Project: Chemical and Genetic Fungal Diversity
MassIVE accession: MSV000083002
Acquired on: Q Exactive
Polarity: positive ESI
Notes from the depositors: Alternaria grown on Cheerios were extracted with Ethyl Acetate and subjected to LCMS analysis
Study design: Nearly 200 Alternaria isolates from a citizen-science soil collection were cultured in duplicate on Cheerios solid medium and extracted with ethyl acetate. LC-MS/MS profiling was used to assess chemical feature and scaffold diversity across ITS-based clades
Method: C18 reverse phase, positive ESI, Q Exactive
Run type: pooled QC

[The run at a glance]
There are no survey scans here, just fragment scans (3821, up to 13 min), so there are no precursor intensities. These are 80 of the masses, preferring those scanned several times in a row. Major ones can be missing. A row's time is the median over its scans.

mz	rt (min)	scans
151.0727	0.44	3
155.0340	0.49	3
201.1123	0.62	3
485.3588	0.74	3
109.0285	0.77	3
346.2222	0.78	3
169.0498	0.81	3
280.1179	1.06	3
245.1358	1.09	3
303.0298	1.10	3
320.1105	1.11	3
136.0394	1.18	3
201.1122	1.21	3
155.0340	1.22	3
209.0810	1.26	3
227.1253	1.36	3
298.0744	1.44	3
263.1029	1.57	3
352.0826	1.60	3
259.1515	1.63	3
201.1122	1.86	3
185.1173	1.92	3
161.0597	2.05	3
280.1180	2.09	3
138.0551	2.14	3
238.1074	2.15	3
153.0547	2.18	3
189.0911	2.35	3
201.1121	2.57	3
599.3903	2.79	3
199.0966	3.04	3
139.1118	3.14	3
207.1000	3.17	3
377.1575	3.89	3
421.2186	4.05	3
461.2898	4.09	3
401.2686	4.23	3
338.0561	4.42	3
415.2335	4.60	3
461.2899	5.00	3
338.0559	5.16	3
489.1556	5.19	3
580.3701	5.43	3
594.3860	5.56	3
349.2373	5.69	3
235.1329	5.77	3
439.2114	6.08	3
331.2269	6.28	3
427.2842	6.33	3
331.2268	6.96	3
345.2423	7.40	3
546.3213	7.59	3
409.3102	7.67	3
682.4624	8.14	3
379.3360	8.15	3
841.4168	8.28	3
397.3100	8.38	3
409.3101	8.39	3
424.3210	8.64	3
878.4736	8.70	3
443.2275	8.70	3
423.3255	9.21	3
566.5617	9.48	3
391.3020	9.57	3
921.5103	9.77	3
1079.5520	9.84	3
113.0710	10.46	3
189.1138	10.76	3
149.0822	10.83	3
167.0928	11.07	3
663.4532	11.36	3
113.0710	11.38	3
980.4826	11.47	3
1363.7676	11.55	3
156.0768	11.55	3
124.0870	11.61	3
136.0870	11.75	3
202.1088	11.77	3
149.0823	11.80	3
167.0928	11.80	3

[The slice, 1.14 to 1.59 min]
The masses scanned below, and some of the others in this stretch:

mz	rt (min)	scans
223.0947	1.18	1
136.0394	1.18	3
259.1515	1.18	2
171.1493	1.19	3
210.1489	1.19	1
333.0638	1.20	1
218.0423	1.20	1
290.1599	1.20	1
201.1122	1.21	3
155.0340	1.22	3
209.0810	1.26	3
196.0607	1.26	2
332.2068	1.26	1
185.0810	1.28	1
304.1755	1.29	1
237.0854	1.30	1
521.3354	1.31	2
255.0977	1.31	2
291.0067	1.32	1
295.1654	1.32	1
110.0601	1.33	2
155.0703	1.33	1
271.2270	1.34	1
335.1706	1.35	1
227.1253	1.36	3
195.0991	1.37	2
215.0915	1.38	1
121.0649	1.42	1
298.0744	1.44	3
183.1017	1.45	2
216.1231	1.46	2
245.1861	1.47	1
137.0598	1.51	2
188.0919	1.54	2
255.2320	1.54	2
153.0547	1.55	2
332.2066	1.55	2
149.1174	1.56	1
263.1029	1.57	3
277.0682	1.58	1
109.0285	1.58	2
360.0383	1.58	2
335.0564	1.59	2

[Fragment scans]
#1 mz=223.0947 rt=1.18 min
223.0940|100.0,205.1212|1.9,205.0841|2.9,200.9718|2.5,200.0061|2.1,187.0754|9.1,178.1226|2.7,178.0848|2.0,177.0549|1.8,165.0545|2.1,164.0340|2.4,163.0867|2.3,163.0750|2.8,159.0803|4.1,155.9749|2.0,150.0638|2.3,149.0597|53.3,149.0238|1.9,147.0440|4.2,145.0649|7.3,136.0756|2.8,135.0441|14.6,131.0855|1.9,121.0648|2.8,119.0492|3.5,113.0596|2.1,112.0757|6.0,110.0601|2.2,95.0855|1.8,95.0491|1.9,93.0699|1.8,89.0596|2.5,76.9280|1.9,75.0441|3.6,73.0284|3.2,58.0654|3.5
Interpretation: Fragments with one fitting formula: 121.0648 C8H9O+, 112.0757 C6H10NO+, 75.0441 C3H7O2+, 73.0284 C3H5O2+, 58.0654 C3H8N+. Formula: undetermined. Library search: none.

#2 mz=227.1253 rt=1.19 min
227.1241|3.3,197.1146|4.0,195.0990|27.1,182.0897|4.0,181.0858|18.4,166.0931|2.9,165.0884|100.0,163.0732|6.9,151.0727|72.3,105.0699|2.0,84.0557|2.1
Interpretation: Losses from the precursor: CH4O to 195.0990. Formula: undetermined. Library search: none.

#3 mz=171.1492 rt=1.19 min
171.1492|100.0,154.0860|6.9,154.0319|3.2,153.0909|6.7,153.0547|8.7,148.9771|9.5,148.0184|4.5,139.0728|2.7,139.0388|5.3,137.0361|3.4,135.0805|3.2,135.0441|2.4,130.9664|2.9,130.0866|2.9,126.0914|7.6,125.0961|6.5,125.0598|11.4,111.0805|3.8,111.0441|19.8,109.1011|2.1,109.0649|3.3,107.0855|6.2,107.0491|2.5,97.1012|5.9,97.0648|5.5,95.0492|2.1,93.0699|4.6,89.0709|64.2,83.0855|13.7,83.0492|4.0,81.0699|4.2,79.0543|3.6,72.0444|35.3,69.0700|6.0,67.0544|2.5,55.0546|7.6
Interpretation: Ion C9H19N2O+, likely [M+H]+ of C9H18N2O; structure open. This scan alone may not settle the call. (p = 0.85).
Peak formulas, by exact mass:
  m/z 55.0546 C4H7+
  m/z 69.0700 C5H9+
  m/z 72.0444 C3H6NO+ loss of C6H13N
  m/z 79.0543 C6H7+
  m/z 81.0699 C6H9+ loss of C3H10N2O
  m/z 83.0492 C5H7O+ loss of C4H12N2
  m/z 83.0855 C6H11+ loss of C3H8N2O
  m/z 89.0709 C3H9N2O+ loss of C6H10
  m/z 93.0699 C7H9+
  m/z 97.0648 C6H9O+ loss of C3H10N2
  m/z 97.1012 C7H13+ loss of C2H6N2O
  m/z 107.0855 C8H11+
  m/z 111.0805 C7H11O+ loss of C2H8N2
  m/z 125.0961 C8H13O+ loss of CH6N2
  m/z 126.0914 C7H12NO+ loss of C2H7N
  m/z 171.1492 C9H19N2O+ (precursor)

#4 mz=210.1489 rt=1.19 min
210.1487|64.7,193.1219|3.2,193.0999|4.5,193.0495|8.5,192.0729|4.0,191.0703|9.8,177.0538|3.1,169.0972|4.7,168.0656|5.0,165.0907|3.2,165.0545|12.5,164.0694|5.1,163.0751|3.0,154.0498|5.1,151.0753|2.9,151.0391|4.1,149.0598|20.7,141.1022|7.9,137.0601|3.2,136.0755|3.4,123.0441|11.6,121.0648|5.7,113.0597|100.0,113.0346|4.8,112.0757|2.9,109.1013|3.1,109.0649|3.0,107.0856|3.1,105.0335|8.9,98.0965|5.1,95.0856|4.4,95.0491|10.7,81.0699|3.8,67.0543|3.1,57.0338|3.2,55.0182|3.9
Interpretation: Ion formula C12H20NO2+; adduct and structure open. This scan alone may not settle the call. (p = 0.96).
Peak formulas, by exact mass:
  m/z 95.0491 C6H7O+
  m/z 95.0856 C7H11+
  m/z 98.0965 C6H12N+
  m/z 105.0335 C7H5O+
  m/z 113.0597 C6H9O2+ loss of C6H11N
  m/z 121.0648 C8H9O+ loss of C4H11NO
  m/z 123.0441 C7H7O2+ loss of C5H13N
  m/z 210.1487 C12H20NO2+ (precursor)

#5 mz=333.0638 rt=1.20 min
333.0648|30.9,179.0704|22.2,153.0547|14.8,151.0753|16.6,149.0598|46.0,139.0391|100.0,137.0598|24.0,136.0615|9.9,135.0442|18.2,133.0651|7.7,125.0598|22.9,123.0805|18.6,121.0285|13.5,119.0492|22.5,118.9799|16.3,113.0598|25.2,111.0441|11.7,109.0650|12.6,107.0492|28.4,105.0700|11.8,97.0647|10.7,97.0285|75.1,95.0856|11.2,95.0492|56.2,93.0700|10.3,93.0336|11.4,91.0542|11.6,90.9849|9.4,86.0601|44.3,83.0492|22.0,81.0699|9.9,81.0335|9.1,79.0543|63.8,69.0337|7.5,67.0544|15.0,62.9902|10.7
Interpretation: Fragments with one fitting formula: 153.0547 C8H9O3+, 139.0391 C7H7O3+, 137.0598 C8H9O2+, 125.0598 C7H9O2+, 123.0805 C8H11O+, 113.0598 C6H9O2+, 111.0441 C6H7O2+, 109.0650 C7H9O+, 107.0492 C7H7O+, 105.0700 C8H9+, 97.0647 C6H9O+, 97.0285 C5H5O2+, 95.0856 C7H11+, 95.0492 C6H7O+, 93.0700 C7H9+, 93.0336 C6H5O+, 91.0542 C7H7+, 86.0601 C4H8NO+, 83.0492 C5H7O+, 81.0699 C6H9+, 81.0335 C5H5O+, 79.0543 C6H7+, 69.0337 C4H5O+, 67.0544 C5H7+. Ranked ion formulas (unconfirmed): C16H14ClN2O4+ 0.14. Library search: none.

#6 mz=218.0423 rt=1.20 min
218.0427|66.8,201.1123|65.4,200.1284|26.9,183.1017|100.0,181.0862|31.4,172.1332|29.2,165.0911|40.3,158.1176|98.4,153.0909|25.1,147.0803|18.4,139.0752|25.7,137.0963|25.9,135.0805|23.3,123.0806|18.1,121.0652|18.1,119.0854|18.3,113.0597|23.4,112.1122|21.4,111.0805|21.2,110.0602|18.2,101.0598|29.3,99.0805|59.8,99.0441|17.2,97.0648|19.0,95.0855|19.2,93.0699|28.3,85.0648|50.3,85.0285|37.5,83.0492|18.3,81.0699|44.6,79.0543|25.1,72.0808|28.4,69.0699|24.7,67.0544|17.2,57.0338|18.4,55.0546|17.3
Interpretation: Ion formula C9H9NNaO4+; adduct and structure open. This scan alone may not settle the call. Much of the strong signal is not assigned to this ion.

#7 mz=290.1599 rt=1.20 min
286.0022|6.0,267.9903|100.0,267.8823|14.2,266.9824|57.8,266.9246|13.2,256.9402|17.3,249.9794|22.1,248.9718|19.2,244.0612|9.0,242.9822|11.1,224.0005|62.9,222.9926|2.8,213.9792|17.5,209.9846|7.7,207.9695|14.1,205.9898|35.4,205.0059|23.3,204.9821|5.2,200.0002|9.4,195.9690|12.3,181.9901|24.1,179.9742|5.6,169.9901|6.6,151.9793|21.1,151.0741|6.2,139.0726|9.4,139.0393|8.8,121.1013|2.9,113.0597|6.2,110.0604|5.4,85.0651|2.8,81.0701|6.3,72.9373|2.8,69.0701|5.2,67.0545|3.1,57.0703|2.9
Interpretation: Ion formula C13H24NO6+; adduct and structure open. This scan alone may not settle the call. Much of the strong signal is not assigned to this ion.

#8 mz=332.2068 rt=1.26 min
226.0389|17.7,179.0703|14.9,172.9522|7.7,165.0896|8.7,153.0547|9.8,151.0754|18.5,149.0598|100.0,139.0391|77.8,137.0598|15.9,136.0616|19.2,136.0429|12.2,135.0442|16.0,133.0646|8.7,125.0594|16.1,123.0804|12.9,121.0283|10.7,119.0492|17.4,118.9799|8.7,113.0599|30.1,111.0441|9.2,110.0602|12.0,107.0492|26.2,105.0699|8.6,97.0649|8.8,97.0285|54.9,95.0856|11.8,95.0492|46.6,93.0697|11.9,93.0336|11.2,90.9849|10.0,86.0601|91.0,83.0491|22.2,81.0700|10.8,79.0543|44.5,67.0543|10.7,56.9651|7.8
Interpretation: Tentative composition C16H30NO6+. This scan alone may not settle the call. (p = 0.85).
Peak formulas, by exact mass:
  m/z 67.0543 C5H7+
  m/z 79.0543 C6H7+
  m/z 81.0700 C6H9+
  m/z 83.0491 C5H7O+
  m/z 93.0336 C6H5O+
  m/z 93.0697 C7H9+
  m/z 95.0492 C6H7O+
  m/z 95.0856 C7H11+
  m/z 97.0285 C5H5O2+
  m/z 97.0649 C6H9O+
  m/z 105.0699 C8H9+
  m/z 107.0492 C7H7O+
  m/z 111.0441 C6H7O2+
  m/z 113.0599 C6H9O2+
  m/z 119.0492 C8H7O+
  m/z 121.0283 C7H5O2+
  m/z 123.0804 C8H11O+
  m/z 125.0594 C7H9O2+
  m/z 133.0646 C9H9O+
  m/z 135.0442 C8H7O2+
  m/z 137.0598 C8H9O2+
  m/z 139.0391 C7H7O3+
  m/z 149.0598 C9H9O2+
  m/z 151.0754 C9H11O2+
  m/z 153.0547 C8H9O3+
  m/z 179.0703 C10H11O3+

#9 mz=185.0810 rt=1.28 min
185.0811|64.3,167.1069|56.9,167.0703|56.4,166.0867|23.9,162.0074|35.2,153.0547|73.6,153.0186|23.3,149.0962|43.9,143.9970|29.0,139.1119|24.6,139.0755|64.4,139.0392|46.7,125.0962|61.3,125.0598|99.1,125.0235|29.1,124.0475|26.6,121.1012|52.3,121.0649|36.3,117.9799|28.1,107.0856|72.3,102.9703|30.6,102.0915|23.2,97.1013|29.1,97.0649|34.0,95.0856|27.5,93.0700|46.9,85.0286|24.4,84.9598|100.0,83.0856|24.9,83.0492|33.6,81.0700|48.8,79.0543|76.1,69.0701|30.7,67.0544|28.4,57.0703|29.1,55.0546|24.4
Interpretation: Ion C9H13O4+, likely [M+H]+ of C9H12O4; structure open. (p = 1.00).
Peak formulas, by exact mass:
  m/z 55.0546 C4H7+
  m/z 57.0703 C4H9+
  m/z 67.0544 C5H7+
  m/z 69.0701 C5H9+
  m/z 79.0543 C6H7+
  m/z 81.0700 C6H9+
  m/z 83.0492 C5H7O+
  m/z 83.0856 C6H11+
  m/z 85.0286 C4H5O2+
  m/z 93.0700 C7H9+ loss of C2H4O4
  m/z 95.0856 C7H11+ loss of C2H2O4
  m/z 97.0649 C6H9O+ loss of C3H4O3
  m/z 97.1013 C7H13+ loss of C2O4
  m/z 107.0856 C8H11+ loss of CH2O4
  m/z 121.0649 C8H9O+ loss of CH2O2 + H2O
  m/z 125.0235 C6H5O3+ loss of C3H8O
  m/z 125.0598 C7H9O2+ loss of C2H4O2
  m/z 139.0392 C7H7O3+ loss of C2H6O
  m/z 139.0755 C8H11O2+ loss of CH2O2
  m/z 153.0547 C8H9O3+ loss of CH4O
  m/z 167.0703 C9H11O3+ loss of H2O
  m/z 185.0811 C9H13O4+ (precursor)
Possible structures for C9H12O4 [M+H]+ (probability):
  Vanylglycol, COc1cc(C(O)CO)ccc1O (0.46)
  none of these (0.54)

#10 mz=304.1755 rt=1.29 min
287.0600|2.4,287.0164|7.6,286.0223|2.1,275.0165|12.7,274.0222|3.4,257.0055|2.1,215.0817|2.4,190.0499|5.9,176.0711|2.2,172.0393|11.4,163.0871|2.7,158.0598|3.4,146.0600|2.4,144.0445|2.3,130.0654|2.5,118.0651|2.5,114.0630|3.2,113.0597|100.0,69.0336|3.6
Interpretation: [M+NH4]+ of C14H22O6, probably C=C(C)C(=O)OCCOCCOCCOC(=O)C(=C)C. (p = 0.72).
Peak formulas, by exact mass:
  m/z 113.0597 C6H9O2+ (piece *CCOC(=O)C(=C)C)
Possible structures for C14H22O6 [M+NH4]+ (probability):
  C=C(C)C(=O)OCCOCCOCCOC(=O)C(=C)C (0.72)
  none of these (0.28)

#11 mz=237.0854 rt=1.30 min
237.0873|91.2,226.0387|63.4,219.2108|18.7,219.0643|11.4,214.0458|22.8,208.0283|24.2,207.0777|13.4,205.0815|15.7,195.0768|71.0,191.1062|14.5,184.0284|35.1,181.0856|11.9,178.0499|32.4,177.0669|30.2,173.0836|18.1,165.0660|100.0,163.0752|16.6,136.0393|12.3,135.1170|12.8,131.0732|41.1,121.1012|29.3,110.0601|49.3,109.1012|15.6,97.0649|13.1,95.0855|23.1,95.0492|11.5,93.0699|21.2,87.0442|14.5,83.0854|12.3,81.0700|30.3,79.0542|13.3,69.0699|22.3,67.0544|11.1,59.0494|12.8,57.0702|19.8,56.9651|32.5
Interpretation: Fragments with one fitting formula: 110.0601 C6H8NO+, 97.0649 C6H9O+, 95.0855 C7H11+, 95.0492 C6H7O+, 93.0699 C7H9+, 87.0442 C4H7O2+, 83.0854 C6H11+, 81.0700 C6H9+, 79.0542 C6H7+, 69.0699 C5H9+, 67.0544 C5H7+, 59.0494 C3H7O+, 57.0702 C4H9+. Formula: undetermined. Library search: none.

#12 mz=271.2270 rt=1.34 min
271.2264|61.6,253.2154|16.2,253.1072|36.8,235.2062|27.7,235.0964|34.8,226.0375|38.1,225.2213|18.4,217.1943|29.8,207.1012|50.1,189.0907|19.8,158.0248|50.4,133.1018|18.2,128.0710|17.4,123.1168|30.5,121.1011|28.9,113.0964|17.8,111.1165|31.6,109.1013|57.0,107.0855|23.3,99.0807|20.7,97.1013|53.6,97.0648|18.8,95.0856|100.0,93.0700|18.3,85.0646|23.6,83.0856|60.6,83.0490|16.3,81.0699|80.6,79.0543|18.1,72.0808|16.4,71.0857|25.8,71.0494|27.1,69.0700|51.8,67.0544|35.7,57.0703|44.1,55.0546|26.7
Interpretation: Ion formula C16H31O3+; adduct and structure open. (p = 0.91).
Peak formulas, by exact mass:
  m/z 55.0546 C4H7+
  m/z 57.0703 C4H9+
  m/z 67.0544 C5H7+
  m/z 69.0700 C5H9+
  m/z 71.0494 C4H7O+
  m/z 71.0857 C5H11+
  m/z 79.0543 C6H7+
  m/z 81.0699 C6H9+
  m/z 83.0490 C5H7O+
  m/z 83.0856 C6H11+
  m/z 85.0646 C5H9O+
  m/z 93.0700 C7H9+
  m/z 95.0856 C7H11+
  m/z 97.0648 C6H9O+
  m/z 97.1013 C7H13+
  m/z 99.0807 C6H11O+
  m/z 107.0855 C8H11+
  m/z 109.1013 C8H13+
  m/z 111.1165 C8H15+
  m/z 113.0964 C7H13O+
  m/z 121.1011 C9H13+
  m/z 123.1168 C9H15+
  m/z 133.1018 C10H13+
  m/z 217.1943 C16H25+ loss of 3 H2O
  m/z 225.2213 C15H29O+ loss of CH2O2
  m/z 235.2062 C16H27O+ loss of 2 H2O
  m/z 253.2154 C16H29O2+ loss of H2O
  m/z 271.2264 C16H31O3+ (precursor)

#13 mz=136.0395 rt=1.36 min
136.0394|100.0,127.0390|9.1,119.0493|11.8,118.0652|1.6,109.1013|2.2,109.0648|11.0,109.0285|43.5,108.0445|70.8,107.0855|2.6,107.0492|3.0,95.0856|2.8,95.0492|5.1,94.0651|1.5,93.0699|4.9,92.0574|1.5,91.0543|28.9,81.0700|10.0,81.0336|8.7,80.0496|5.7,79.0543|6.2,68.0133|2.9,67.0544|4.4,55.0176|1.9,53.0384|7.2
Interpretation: Ion formula C7H6NO2+; adduct and structure open. (p = 0.98).
Peak formulas, by exact mass:
  m/z 53.0384 C4H5+ loss of C3HNO2
  m/z 68.0133 C3H2NO+ loss of C4H4O
  m/z 80.0496 C5H6N+ loss of C2O2
  m/z 81.0336 C5H5O+ loss of C2HNO
  m/z 108.0445 C6H6NO+ loss of CO
  m/z 109.0285 C6H5O2+ loss of HCN
  m/z 136.0394 C7H6NO2+ (precursor)

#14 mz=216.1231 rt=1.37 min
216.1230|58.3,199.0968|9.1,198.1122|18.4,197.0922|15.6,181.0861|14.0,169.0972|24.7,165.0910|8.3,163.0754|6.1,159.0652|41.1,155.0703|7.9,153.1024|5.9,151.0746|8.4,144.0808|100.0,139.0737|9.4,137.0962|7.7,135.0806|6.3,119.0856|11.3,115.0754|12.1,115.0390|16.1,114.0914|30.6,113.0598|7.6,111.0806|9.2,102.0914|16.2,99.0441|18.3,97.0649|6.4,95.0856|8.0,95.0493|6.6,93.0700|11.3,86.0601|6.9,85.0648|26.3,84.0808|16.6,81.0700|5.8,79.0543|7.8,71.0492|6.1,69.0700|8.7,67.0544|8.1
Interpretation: Ion formula C10H18NO4+; adduct and structure open. (p = 0.99).
Peak formulas, by exact mass:
  m/z 67.0544 C5H7+
  m/z 69.0700 C5H9+
  m/z 71.0492 C4H7O+
  m/z 79.0543 C6H7+
  m/z 81.0700 C6H9+
  m/z 84.0808 C5H10N+
  m/z 85.0648 C5H9O+
  m/z 86.0601 C4H8NO+
  m/z 93.0700 C7H9+
  m/z 95.0493 C6H7O+
  m/z 95.0856 C7H11+
  m/z 97.0649 C6H9O+
  m/z 99.0441 C5H7O2+
  m/z 102.0914 C5H12NO+
  m/z 111.0806 C7H11O+
  m/z 113.0598 C6H9O2+
  m/z 114.0914 C6H12NO+
  m/z 115.0390 C5H7O3+
  m/z 115.0754 C6H11O2+
  m/z 119.0856 C9H11+
  m/z 135.0806 C9H11O+
  m/z 137.0962 C9H13O+ loss of CH5NO3
  m/z 144.0808 C10H10N+
  m/z 151.0746 C9H11O2+
  m/z 155.0703 C8H11O3+ loss of C2H7NO
  m/z 159.0652 C7H11O4+ loss of C3H7N
  m/z 163.0754 C10H11O2+ loss of 2 H2O + NH3
  m/z 181.0861 C10H13O3+ loss of H2O + NH3
  m/z 198.1122 C10H16NO3+ loss of H2O
  m/z 199.0968 C10H15O4+ loss of NH3
  m/z 216.1230 C10H18NO4+ (precursor)

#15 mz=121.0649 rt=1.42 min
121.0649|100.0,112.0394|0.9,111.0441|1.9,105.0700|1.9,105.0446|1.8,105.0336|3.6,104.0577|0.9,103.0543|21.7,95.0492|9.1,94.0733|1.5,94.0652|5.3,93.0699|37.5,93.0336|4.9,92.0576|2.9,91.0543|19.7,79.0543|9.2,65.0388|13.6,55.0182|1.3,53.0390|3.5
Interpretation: Ion formula C8H9O+; adduct and structure open. (p = 1.00). Class: Benzene and substituted derivatives.
Peak formulas, by exact mass:
  m/z 53.0390 C4H5+ loss of C4H4O
  m/z 65.0388 C5H5+ loss of C3H4O
  m/z 79.0543 C6H7+ loss of C2H2O
  m/z 91.0543 C7H7+ loss of CH2O
  m/z 93.0336 C6H5O+ loss of C2H4
  m/z 93.0699 C7H9+ loss of CO
  m/z 95.0492 C6H7O+ loss of C2H2
  m/z 103.0543 C8H7+ loss of H2O
  m/z 105.0336 C7H5O+ loss of CH4
  m/z 121.0649 C8H9O+ (precursor)

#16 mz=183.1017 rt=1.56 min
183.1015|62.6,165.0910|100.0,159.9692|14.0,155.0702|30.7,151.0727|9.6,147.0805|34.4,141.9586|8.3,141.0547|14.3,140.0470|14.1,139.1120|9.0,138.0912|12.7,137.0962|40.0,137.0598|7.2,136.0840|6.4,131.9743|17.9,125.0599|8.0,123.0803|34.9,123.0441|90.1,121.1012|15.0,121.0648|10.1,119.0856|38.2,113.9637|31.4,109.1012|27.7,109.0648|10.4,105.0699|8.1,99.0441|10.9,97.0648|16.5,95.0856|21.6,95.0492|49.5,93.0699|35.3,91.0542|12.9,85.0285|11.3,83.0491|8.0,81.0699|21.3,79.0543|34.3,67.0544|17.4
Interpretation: Ion formula C10H15O3+; adduct and structure open. (p = 1.00).
Peak formulas, by exact mass:
  m/z 67.0544 C5H7+
  m/z 79.0543 C6H7+
  m/z 81.0699 C6H9+
  m/z 83.0491 C5H7O+
  m/z 85.0285 C4H5O2+ loss of C6H10O
  m/z 91.0542 C7H7+ loss of C3H8O3
  m/z 93.0699 C7H9+ loss of C3H6O3
  m/z 95.0492 C6H7O+ loss of C4H8O2
  m/z 95.0856 C7H11+ loss of C3H4O3
  m/z 97.0648 C6H9O+ loss of C4H6O2
  m/z 99.0441 C5H7O2+ loss of C5H8O
  m/z 105.0699 C8H9+ loss of C2H6O3
  m/z 109.0648 C7H9O+ loss of C3H6O2
  m/z 109.1012 C8H13+ loss of C2H2O3
  m/z 119.0856 C9H11+ loss of CH2O2 + H2O
  m/z 121.0648 C8H9O+ loss of C2H6O2
  m/z 121.1012 C9H13+ loss of CH2O3
  m/z 123.0441 C7H7O2+ loss of C3H8O
  m/z 123.0803 C8H11O+ loss of C2H4O2
  m/z 125.0599 C7H9O2+ loss of C3H6O
  m/z 137.0598 C8H9O2+ loss of C2H6O
  m/z 137.0962 C9H13O+ loss of CH2O2
  m/z 139.1120 C9H15O+ loss of CO2
  m/z 140.0470 C7H8O3+•
  m/z 141.0547 C7H9O3+ loss of C3H6
  m/z 147.0805 C10H11O+ loss of 2 H2O
  m/z 155.0702 C8H11O3+ loss of C2H4
  m/z 165.0910 C10H13O2+ loss of H2O
  m/z 183.1015 C10H15O3+ (precursor)

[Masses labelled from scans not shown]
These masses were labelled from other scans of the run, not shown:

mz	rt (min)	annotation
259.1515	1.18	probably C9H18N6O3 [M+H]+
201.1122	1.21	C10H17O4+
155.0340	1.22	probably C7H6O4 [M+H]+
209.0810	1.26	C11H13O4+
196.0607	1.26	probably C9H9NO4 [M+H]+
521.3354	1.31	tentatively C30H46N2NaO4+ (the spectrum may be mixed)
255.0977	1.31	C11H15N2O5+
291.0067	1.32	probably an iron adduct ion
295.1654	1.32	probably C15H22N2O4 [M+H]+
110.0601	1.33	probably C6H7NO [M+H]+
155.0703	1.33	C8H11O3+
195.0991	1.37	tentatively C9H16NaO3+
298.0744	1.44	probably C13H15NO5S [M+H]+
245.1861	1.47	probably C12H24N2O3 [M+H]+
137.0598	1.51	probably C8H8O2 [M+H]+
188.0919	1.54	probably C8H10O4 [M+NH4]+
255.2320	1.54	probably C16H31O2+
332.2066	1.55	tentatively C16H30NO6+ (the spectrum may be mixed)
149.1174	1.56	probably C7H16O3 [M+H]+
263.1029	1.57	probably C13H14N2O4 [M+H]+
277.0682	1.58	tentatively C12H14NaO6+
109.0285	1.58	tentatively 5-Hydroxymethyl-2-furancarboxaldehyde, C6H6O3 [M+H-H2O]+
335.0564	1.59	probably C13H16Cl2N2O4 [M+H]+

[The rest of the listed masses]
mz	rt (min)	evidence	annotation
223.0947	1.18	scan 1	unknown
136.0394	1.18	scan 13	C7H6NO2+
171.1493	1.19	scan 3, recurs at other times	probably C9H18N2O [M+H]+ (perhaps background, or a peak's tail)
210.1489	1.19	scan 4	probably C12H20NO2+
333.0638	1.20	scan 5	unknown
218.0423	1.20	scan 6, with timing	probably [M+Na]+ of the molecule that gives 196.0607 (C9H9NO4)
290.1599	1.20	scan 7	probably C13H24NO6+ (the spectrum may be mixed)
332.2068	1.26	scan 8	tentatively C16H30NO6+
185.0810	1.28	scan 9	probably C9H12O4 [M+H]+
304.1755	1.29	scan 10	likely C=C(C)C(=O)OCCOCCOCCOC(=O)C(=C)C, C14H22O6 [M+NH4]+, usually a lab contaminant
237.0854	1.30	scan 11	unknown
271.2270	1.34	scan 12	C16H31O3+
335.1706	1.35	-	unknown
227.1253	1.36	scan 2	unknown
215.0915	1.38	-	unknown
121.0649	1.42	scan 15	C8H9O+
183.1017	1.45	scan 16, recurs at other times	C10H15O3+ (perhaps background, or a peak's tail)
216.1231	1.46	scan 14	C10H18NO4+
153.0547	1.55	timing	probably [M+H-H2O]+ of the molecule that gives 188.0919 (C8H10O4)
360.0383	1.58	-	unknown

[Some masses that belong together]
- At 1.26 min, 2 masses probably come from one molecule, C9H9NO4: 196.0607 [M+H]+ and 218.0423 [M+Na]+.
- At 1.54 min, 2 masses probably come from one molecule, C8H10O4: 188.0919 [M+NH4]+ and 153.0547 [M+H-H2O]+.